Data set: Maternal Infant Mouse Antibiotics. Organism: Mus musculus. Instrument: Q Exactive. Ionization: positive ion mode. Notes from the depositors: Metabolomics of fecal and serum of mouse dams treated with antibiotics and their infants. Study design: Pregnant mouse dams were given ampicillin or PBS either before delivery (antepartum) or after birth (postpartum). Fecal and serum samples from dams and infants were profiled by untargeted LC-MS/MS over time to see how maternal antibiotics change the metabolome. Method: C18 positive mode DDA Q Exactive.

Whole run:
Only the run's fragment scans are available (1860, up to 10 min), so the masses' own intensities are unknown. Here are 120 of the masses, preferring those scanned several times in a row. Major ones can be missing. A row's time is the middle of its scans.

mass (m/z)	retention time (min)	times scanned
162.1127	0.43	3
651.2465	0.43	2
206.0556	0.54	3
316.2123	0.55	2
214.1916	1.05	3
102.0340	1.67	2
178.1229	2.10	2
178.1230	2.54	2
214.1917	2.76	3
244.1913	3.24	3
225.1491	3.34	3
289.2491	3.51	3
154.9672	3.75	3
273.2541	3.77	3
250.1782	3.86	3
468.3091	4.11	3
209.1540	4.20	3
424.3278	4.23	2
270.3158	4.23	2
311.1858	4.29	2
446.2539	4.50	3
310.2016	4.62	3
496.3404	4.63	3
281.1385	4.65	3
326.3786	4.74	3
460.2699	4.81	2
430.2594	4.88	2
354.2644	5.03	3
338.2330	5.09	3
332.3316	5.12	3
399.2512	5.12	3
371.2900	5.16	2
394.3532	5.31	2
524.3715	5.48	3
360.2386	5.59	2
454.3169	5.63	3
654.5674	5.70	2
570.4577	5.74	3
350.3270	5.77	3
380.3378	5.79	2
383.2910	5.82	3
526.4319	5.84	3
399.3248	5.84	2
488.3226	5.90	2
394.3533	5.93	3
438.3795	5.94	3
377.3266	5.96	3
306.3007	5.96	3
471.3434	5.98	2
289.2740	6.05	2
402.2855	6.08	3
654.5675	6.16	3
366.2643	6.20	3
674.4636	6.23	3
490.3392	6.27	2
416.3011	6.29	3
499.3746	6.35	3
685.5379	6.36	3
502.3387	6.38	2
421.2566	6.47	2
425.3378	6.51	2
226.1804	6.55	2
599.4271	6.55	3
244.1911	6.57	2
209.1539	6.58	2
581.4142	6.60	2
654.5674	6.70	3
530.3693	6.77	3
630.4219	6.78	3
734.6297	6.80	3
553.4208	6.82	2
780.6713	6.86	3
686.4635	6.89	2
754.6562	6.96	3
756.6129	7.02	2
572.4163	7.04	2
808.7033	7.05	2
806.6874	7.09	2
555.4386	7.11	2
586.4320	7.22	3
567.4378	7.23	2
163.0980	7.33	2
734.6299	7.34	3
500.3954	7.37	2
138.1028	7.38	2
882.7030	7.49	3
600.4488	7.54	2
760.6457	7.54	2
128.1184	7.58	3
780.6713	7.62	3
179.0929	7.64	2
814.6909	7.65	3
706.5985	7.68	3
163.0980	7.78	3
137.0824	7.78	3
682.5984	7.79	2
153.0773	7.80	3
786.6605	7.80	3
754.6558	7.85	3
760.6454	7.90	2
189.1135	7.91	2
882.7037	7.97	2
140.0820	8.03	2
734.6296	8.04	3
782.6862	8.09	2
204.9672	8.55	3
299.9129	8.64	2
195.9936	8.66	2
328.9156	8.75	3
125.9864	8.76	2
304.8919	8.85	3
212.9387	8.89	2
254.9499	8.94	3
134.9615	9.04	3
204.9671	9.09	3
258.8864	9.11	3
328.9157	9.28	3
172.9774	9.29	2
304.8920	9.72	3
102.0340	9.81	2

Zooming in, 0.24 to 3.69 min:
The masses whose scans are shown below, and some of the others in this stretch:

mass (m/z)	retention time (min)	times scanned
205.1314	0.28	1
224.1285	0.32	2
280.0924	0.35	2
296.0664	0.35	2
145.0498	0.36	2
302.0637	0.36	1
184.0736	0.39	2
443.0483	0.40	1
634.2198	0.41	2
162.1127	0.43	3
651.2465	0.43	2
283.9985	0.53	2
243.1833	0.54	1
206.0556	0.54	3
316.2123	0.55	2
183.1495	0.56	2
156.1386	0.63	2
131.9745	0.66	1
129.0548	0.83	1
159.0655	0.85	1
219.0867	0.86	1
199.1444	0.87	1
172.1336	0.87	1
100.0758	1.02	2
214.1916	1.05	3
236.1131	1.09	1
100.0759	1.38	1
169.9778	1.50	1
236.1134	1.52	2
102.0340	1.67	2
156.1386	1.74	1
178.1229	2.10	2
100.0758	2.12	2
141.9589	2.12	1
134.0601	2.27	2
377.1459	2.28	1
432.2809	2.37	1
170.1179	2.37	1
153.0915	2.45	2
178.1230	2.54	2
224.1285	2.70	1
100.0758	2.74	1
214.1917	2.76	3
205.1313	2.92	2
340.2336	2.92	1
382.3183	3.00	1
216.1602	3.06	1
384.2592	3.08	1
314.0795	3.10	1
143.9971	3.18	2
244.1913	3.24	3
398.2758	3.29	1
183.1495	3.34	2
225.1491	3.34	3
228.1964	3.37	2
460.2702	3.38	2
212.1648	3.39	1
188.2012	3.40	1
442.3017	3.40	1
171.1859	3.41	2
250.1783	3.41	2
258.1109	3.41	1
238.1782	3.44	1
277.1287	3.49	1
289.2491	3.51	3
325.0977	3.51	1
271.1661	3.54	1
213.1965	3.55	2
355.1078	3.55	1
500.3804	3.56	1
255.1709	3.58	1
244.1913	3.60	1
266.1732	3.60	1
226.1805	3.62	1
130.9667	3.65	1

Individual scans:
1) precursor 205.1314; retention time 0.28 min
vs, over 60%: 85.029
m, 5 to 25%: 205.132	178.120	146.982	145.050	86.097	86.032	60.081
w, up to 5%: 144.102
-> Composition C10H18N2NaO+; not identified further. Another ion of the same compound would help confirm this. Much of the strong signal is not assigned to this ion.

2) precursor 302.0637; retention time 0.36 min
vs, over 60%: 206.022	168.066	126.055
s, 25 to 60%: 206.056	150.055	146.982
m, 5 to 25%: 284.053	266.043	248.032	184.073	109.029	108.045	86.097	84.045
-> Tentatively N-Acetyl-D-Glucosamine 6-Phosphate, CC(=O)NC1C(O)OC(COP(=O)(O)O)C(O)C1O (C8H16NO9P, [M+H]+). Confidence 0.56.
Peaks:
284.053 C8H15NO8P+ (loss of H2O)
266.043 C8H13NO7P+ (loss of 2 H2O)
248.032 C8H11NO6P+ (loss of 3 H2O)
206.022 C6H9NO5P+
184.073 C5H15NO4P+
150.055 C8H8NO2+
126.055 C6H8NO2+
109.029 C6H5O2+
108.045 C6H6NO+
86.097 C5H12N+
84.045 C4H6NO+
Structure candidates for C8H16NO9P [M+H]+, most likely first:
N-Acetyl-D-Glucosamine 6-Phosphate, CC(=O)NC1C(O)OC(COP(=O)(O)O)C(O)C1O: 56%
CC(=O)NC(C=O)C(O)C(O)C(O)COP(=O)(O)O: 10%
CC(=O)C1(O)OC(COP(=O)(O)O)C(O)C(O)C1N: 4%
other: 30%

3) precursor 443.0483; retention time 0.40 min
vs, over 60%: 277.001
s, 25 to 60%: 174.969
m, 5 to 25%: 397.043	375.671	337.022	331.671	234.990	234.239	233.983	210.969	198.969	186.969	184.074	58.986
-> Unassigned.

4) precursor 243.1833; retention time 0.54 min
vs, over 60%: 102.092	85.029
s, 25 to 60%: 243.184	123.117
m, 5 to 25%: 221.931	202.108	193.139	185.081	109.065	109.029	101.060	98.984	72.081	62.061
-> Small ions: 123.117 C9H15+, 102.092 C5H12NO+, 72.081 C4H10N+, 62.061 C2H8NO+.

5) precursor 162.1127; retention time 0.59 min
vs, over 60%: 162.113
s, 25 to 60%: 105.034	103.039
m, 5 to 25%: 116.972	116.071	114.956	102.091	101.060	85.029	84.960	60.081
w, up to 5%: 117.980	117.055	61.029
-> Composition C7H16NO3+; not identified further. Confidence 1.00.
Peaks:
162.113 C7H16NO3+ precursor
117.055 C5H9O3+ (loss of C2H7N)
116.071 C5H10NO2+ (loss of C2H6O)
103.039 C4H7O3+ (loss of C3H9N)
102.091 C5H12NO+ (loss of C2H4O2)
101.060 C5H9O2+ (loss of C2H7NO)
85.029 C4H5O2+
61.029 C2H5O2+
60.081 C3H10N+

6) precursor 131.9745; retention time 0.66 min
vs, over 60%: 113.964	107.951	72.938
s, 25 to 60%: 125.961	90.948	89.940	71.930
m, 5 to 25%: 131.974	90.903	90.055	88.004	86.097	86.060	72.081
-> Likely inorganic or metal-containing ion. Confidence 0.80.

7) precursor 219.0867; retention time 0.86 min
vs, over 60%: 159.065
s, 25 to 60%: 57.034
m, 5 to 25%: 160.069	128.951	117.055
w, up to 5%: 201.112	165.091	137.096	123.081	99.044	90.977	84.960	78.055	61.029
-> Tentatively triacetin, CC(=O)OCC(COC(C)=O)OC(C)=O or a related isomer (C9H14O6, [M+H]+). Confidence 0.52.
Peaks:
159.065 C7H11O4+ (loss of C2H4O2)
117.055 C5H9O3+
61.029 C2H5O2+
57.034 C3H5O+
Structure candidates for C9H14O6 [M+H]+, most likely first:
triacetin, CC(=O)OCC(COC(C)=O)OC(C)=O: 45%
1,1-diacetyloxypropan-2-yl acetate, CC(=O)OC(C)C(OC(C)=O)OC(C)=O: 6%
[1-acetyloxy-3-(2-oxoethoxy)propyl] acetate, CC(=O)OC(CCOCC=O)OC(C)=O: 5%
other: 44%

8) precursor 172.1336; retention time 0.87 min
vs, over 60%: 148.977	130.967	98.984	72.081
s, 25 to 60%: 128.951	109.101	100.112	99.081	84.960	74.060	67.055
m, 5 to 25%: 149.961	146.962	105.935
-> Ion formula probably C9H18NO2+. Much of the strong signal is not assigned to this ion.

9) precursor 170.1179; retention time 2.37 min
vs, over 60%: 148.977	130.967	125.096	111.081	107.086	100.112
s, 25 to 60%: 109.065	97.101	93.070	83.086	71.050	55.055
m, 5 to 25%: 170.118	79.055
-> C9H16NO2+; most likely C9H15NO2 as [M+H]+. No structure assigned. Confidence 0.78.
Peaks:
170.118 C9H16NO2+ precursor
125.096 C8H13O+ (loss of CH3NO)
111.081 C7H11O+ (loss of C2H5NO)
109.065 C7H9O+ (loss of C2H7NO)
107.086 C8H11+ (loss of CH5NO2)
100.112 C6H14N+ (loss of C3H2O2)
97.101 C7H13+ (loss of C2H3NO2)
93.070 C7H9+ (loss of C2H7NO2)
83.086 C6H11+ (loss of C3H5NO2)
79.055 C6H7+ (loss of C3H9NO2)
71.050 C4H7O+ (loss of C5H9NO)
55.055 C4H7+

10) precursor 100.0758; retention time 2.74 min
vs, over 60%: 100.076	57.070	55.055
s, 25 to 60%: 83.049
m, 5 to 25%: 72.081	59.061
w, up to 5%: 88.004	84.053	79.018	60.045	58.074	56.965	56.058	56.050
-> Composition C5H10NO+; not identified further. Confidence 1.00.
Peaks:
100.076 C5H10NO+ precursor
83.049 C5H7O+ (loss of NH3)
72.081 C4H10N+ (loss of CO)
60.045 C2H6NO+ (loss of C3H4)
57.070 C4H9+ (loss of HNCO)
55.055 C4H7+ (loss of CH3NO)

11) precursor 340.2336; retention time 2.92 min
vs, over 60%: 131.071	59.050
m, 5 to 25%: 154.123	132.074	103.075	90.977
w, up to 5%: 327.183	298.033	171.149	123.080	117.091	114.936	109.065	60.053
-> C15H34NO7+; most likely C15H30O7 as [M+NH4]+. No structure assigned. Confidence 0.97. Class: Organooxygen compounds.
Peaks:
154.123 C9H16NO+
131.071 C6H11O3+
123.080 C8H11O+
103.075 C5H11O2+
59.050 C3H7O+
Structure candidates for C15H30O7 [M+NH4]+, most likely first:
CC(O)COC(C)COC(C)COC(C)COC(C)C(=O)O (in silico): 17%
other: 83%

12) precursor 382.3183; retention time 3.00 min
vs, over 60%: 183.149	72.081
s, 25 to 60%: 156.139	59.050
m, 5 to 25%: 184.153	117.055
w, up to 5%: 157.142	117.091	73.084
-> Small ions: 156.139 C9H18NO+, 117.055 C5H9O3+, 72.081 C4H10N+, 59.050 C3H7O+.

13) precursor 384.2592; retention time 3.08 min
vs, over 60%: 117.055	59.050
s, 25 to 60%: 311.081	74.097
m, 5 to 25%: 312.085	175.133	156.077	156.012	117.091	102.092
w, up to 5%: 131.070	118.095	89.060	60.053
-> Composition C17H38NO8+; not identified further. Confidence 0.91.
Peaks:
175.133 C9H19O3+
117.091 C6H13O2+
117.055 C5H9O3+
59.050 C3H7O+

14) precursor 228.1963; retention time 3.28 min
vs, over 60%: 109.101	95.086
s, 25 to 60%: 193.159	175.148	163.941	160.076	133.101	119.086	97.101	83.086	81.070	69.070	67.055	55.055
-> Composition C13H26NO2+; not identified further. Confidence 0.99.
Peaks:
193.159 C13H21O+ (loss of H2O + NH3)
175.148 C13H19+ (loss of 2 H2O + NH3)
133.101 C10H13+
119.086 C9H11+
109.101 C8H13+
97.101 C7H13+
95.086 C7H11+
83.086 C6H11+
81.070 C6H9+
69.070 C5H9+
67.055 C5H7+
55.055 C4H7+

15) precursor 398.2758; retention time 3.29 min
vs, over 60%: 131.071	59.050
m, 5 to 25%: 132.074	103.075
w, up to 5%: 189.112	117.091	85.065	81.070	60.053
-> C18H40NO8+; most likely C18H36O8 as [M+NH4]+. No structure assigned. Confidence 0.99. Class: Organooxygen compounds.
Peaks:
131.071 C6H11O3+
103.075 C5H11O2+
59.050 C3H7O+
Structure candidates for C18H36O8 [M+NH4]+, most likely first:
CC(O)COC(C)COC(C)COC(C)COC(C)COC(C)C(=O)O (in silico): 20%
CC(O)COC(C)COC(C)COC(C)C(=O)OC(C)COC(C)CO: 3%
other: 77%

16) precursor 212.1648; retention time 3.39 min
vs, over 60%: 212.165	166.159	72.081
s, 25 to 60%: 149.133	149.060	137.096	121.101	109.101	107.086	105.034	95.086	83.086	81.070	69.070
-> Composition C12H22NO2+; not identified further. Confidence 0.98.
Peaks:
212.165 C12H22NO2+ precursor
166.159 C11H20N+ (loss of CH2O2)
149.133 C11H17+ (loss of CH5NO2)
137.096 C9H13O+ (loss of C3H9NO)
121.101 C9H13+ (loss of C3H9NO2)
109.101 C8H13+
107.086 C8H11+
105.034 C7H5O+
95.086 C7H11+
83.086 C6H11+
81.070 C6H9+
72.081 C4H10N+
69.070 C5H9+

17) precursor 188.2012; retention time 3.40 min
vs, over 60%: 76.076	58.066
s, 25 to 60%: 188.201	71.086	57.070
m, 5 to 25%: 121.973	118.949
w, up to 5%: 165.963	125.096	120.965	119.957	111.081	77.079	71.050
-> C11H26NO+; most likely C11H25NO as [M+H]+. No structure assigned. Confidence 0.97. Class: Organonitrogen compounds.
Peaks:
188.201 C11H26NO+ precursor
76.076 C3H10NO+
71.086 C5H11+
58.066 C3H8N+
57.070 C4H9+

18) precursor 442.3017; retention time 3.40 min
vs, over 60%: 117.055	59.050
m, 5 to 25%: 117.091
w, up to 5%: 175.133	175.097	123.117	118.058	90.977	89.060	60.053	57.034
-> C20H44NO9+; most likely C20H40O9 as [M+NH4]+. No structure assigned. Confidence 0.94.
Peaks:
175.133 C9H19O3+
117.091 C6H13O2+
117.055 C5H9O3+
59.050 C3H7O+

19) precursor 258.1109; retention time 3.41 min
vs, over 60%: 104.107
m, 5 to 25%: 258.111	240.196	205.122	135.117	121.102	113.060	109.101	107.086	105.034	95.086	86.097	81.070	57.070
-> Composition C8H21NO6P+; not identified further. Confidence 0.93. Class: Glycerophospholipids. This scan alone may not settle the call.
Peaks:
258.111 C8H21NO6P+ precursor
113.060 C6H9O2+
109.101 C8H13+
107.086 C8H11+
105.034 C7H5O+
104.107 C5H14NO+
95.086 C7H11+
86.097 C5H12N+
81.070 C6H9+
57.070 C4H9+

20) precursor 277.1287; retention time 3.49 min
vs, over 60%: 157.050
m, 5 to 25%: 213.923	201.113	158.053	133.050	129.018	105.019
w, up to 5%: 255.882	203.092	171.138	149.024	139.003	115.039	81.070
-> Triethyl citrate, CCOC(=O)CC(O)(CC(=O)OCC)C(=O)OCC; C12H20O7, [M+H]+. No standard was run. Confidence 0.90. Class: Carboxylic acids and derivatives.
Peaks:
203.092 C9H15O5+ (loss of C3H6O2)
201.113 C10H17O4+ (loss of C2H4O3)
157.050 C7H9O4+
133.050 C5H9O4+
129.018 C5H5O4+
105.019 C3H5O4+
81.070 C6H9+
Structure candidates for C12H20O7 [M+H]+, most likely first:
Triethyl citrate, CCOC(=O)CC(O)(CC(=O)OCC)C(=O)OCC: 90%
other: 10%

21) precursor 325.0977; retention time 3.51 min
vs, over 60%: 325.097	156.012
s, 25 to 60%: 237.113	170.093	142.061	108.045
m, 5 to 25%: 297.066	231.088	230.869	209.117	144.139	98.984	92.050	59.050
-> C13H17N4O4S+; most likely C13H16N4O4S as [M+H]+. No structure assigned. Confidence 0.92. Class: Benzene and substituted derivatives.
Peaks:
325.097 C13H17N4O4S+ precursor
297.066 C11H13N4O4S+ (loss of C2H4)
231.088 C11H11N4O2+ (loss of C2H6O2S)
170.093 C7H12N3O2+
156.012 C6H6NO2S+
142.061 C5H8N3O2+
108.045 C6H6NO+
92.050 C6H6N+
59.050 C3H7O+
Structure candidates for C13H16N4O4S [M+H]+, most likely first:
CCOc1nc(NS(=O)(=O)c2ccc(N)cc2)cc(OC)n1 (in silico): 9%
CCOc1cc(NS(=O)(=O)c2ccc(N)cc2)nc(OC)n1 (in silico): 5%
CCOc1cc(OC)nc(NS(=O)(=O)c2ccc(N)cc2)n1 (in silico): 3%
other: 83%

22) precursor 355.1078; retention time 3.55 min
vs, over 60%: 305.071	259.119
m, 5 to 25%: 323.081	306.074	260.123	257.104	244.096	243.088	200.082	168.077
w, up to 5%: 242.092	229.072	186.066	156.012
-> C14H19N4O5S+; most likely C14H18N4O5S as [M+H]+. No structure assigned. Confidence 0.97.
Peaks:
323.081 C13H15N4O4S+ (loss of CH4O)
305.071 C13H13N4O3S+
259.119 C13H15N4O2+ (loss of CH4O3S)
257.104 C13H13N4O2+
244.096 C12H12N4O2+•
243.088 C12H11N4O2+
242.092 C13H12N3O2+
200.082 C11H10N3O+
186.066 C10H8N3O+
168.077 C7H10N3O2+

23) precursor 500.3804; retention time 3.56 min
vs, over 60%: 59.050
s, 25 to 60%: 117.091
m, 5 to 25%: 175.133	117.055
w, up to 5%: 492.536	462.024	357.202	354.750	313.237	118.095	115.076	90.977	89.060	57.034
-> Tentatively PPG (8), CC(O)COC(C)COC(C)COC(C)COC(C)COC(C)COC(C)COC(C)CO (C24H50O9, [M+NH4]+). Confidence 0.69. Class: Organooxygen compounds.
Peaks:
175.133 C9H19O3+
117.091 C6H13O2+
117.055 C5H9O3+
115.076 C6H11O2+
59.050 C3H7O+
57.034 C3H5O+
Structure candidates for C24H50O9 [M+NH4]+, most likely first:
PPG (8), CC(O)COC(C)COC(C)COC(C)COC(C)COC(C)COC(C)COC(C)CO: 69%
CC(O)COC(C)COC(C)COC(C)COCC(C)OCC(C)OCC(C)OCC(C)O: 6%
other: 25%

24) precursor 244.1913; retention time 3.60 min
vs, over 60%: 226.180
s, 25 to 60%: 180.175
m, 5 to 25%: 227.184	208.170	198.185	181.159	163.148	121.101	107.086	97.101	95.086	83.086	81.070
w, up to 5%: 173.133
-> C13H26NO3+; most likely C13H25NO3 as [M+H]+. No structure assigned. Confidence 0.98. Class: Fatty Acyls.
Peaks:
226.180 C13H24NO2+ (loss of H2O)
208.170 C13H22NO+ (loss of 2 H2O)
198.185 C12H24NO+ (loss of CH2O2)
181.159 C12H21O+ (loss of CH5NO2)
180.175 C12H22N+ (loss of CH2O2 + H2O)
173.133 C13H17+
163.148 C12H19+
121.101 C9H13+
107.086 C8H11+
97.101 C7H13+
95.086 C7H11+
83.086 C6H11+
81.070 C6H9+
Structure candidates for C13H25NO3 [M+H]+, most likely first:
13-amino-13-oxotridecanoic acid, NC(=O)CCCCCCCCCCCC(=O)O (in silico): 21%
other: 79%

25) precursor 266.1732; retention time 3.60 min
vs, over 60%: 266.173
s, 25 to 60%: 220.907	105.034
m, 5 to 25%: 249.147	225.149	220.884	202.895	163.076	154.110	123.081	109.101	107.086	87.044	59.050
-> Comes out with scan 24, and together they fit one molecule, C13H25NO3, as [M+H]+ there and [M+Na]+ here. So this ion is probably C13H25NNaO3+.
Peaks:
266.173 C13H25NNaO3+ precursor
249.147 C13H22NaO3+ (loss of NH3)
225.149 C13H21O3+
123.081 C8H11O+
109.101 C8H13+
107.086 C8H11+
105.034 C7H5O+
87.044 C4H7O2+
59.050 C3H7O+

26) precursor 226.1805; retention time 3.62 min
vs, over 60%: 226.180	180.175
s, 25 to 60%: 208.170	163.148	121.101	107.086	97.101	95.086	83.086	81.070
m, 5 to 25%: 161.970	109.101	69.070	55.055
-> Comes out with scan 24, and together they fit one molecule, C13H25NO3, as [M+H]+ there and [M+H-H2O]+ here. So this ion is probably C13H24NO2+.
Peaks:
226.180 C13H24NO2+ precursor
180.175 C12H22N+ (loss of CH2O2)
163.148 C12H19+ (loss of CH5NO2)
121.101 C9H13+
109.101 C8H13+
107.086 C8H11+
97.101 C7H13+
95.086 C7H11+
83.086 C6H11+
81.070 C6H9+
69.070 C5H9+
55.055 C4H7+

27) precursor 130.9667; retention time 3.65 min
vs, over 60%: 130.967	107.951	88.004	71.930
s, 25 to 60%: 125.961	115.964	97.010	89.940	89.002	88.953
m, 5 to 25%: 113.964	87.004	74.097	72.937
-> No annotation.

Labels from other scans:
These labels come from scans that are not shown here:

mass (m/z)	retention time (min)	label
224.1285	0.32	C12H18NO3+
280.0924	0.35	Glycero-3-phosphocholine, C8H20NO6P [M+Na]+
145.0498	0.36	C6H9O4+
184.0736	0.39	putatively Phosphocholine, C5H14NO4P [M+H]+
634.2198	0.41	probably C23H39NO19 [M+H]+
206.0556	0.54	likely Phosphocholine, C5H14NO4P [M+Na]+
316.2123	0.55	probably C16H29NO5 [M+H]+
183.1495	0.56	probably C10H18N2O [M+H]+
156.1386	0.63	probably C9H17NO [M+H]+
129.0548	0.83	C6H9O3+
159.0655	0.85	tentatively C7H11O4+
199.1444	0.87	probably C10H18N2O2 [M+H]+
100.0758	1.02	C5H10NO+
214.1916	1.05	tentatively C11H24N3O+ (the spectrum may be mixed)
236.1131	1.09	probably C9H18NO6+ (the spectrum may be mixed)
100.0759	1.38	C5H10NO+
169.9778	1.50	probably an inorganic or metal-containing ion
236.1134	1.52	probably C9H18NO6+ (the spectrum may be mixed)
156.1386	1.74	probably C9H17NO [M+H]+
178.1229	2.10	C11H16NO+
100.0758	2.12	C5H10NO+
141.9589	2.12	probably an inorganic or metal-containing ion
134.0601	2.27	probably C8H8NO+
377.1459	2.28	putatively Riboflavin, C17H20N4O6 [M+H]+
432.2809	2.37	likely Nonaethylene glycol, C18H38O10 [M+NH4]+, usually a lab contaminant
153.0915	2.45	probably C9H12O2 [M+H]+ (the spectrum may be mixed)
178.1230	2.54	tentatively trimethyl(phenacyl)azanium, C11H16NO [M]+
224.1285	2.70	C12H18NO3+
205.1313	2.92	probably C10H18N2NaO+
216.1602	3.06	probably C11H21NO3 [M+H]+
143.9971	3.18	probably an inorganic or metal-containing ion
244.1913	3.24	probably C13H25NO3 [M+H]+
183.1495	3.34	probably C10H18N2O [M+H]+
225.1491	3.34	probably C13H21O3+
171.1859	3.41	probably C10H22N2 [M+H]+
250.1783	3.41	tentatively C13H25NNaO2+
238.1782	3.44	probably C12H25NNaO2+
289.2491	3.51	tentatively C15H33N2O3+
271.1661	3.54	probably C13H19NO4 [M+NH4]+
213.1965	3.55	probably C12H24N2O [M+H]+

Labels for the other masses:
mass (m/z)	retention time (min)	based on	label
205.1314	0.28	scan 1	probably C10H18N2NaO+ (the spectrum may be mixed)
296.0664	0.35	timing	probably [M+K]+ of the molecule that gives 280.0924 (Glycero-3-phosphocholine)
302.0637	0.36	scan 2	tentatively N-Acetyl-D-Glucosamine 6-Phosphate, C8H16NO9P [M+H]+
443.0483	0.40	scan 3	not assigned
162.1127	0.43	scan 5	C7H16NO3+
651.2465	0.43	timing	probably [M+NH4]+ of the molecule that gives 634.2198 (C23H39NO19)
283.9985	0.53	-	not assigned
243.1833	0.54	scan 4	not assigned
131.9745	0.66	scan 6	probably an inorganic or metal-containing ion
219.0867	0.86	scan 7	tentatively triacetin or an isomer, C9H14O6 [M+H]+
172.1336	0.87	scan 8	tentatively C9H18NO2+ (the spectrum may be mixed)
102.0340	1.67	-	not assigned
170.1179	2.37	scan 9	probably C9H15NO2 [M+H]+
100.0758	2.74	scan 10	C5H10NO+
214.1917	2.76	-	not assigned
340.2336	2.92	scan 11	probably C15H30O7 [M+NH4]+
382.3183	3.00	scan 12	not assigned
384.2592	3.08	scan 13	C17H38NO8+
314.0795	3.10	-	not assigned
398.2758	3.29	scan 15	probably C18H36O8 [M+NH4]+
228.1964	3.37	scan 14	C13H26NO2+
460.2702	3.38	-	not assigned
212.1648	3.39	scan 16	C12H22NO2+
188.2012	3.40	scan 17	probably C11H25NO [M+H]+
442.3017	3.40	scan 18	probably C20H40O9 [M+NH4]+
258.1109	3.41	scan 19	probably C8H21NO6P+
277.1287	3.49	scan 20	Triethyl citrate, C12H20O7 [M+H]+, usually a lab contaminant
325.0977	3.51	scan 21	probably C13H16N4O4S [M+H]+
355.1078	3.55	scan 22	probably C14H18N4O5S [M+H]+
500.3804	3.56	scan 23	tentatively PPG (8), C24H50O9 [M+NH4]+, usually a lab contaminant
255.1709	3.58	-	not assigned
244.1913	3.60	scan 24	probably C13H25NO3 [M+H]+
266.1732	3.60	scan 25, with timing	probably [M+Na]+ of the molecule that gives 244.1913 (C13H25NO3)
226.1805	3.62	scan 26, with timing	probably [M+H-H2O]+ of the molecule that gives 244.1913 (C13H25NO3)
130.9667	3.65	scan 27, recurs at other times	not assigned (perhaps background, or a peak's tail)

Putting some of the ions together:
- At 0.35 min, 2 masses probably come from one molecule, Glycero-3-phosphocholine (C8H20NO6P): 280.0924 [M+Na]+ and 296.0664 [M+K]+.
- At 0.41 min, 2 masses probably come from one molecule, C23H39NO19: 634.2198 [M+H]+ and 651.2465 [M+NH4]+.
- At 3.60 min, 3 masses probably come from one molecule, C13H25NO3: 244.1913 [M+H]+, 266.1732 [M+Na]+ and 226.1805 [M+H-H2O]+.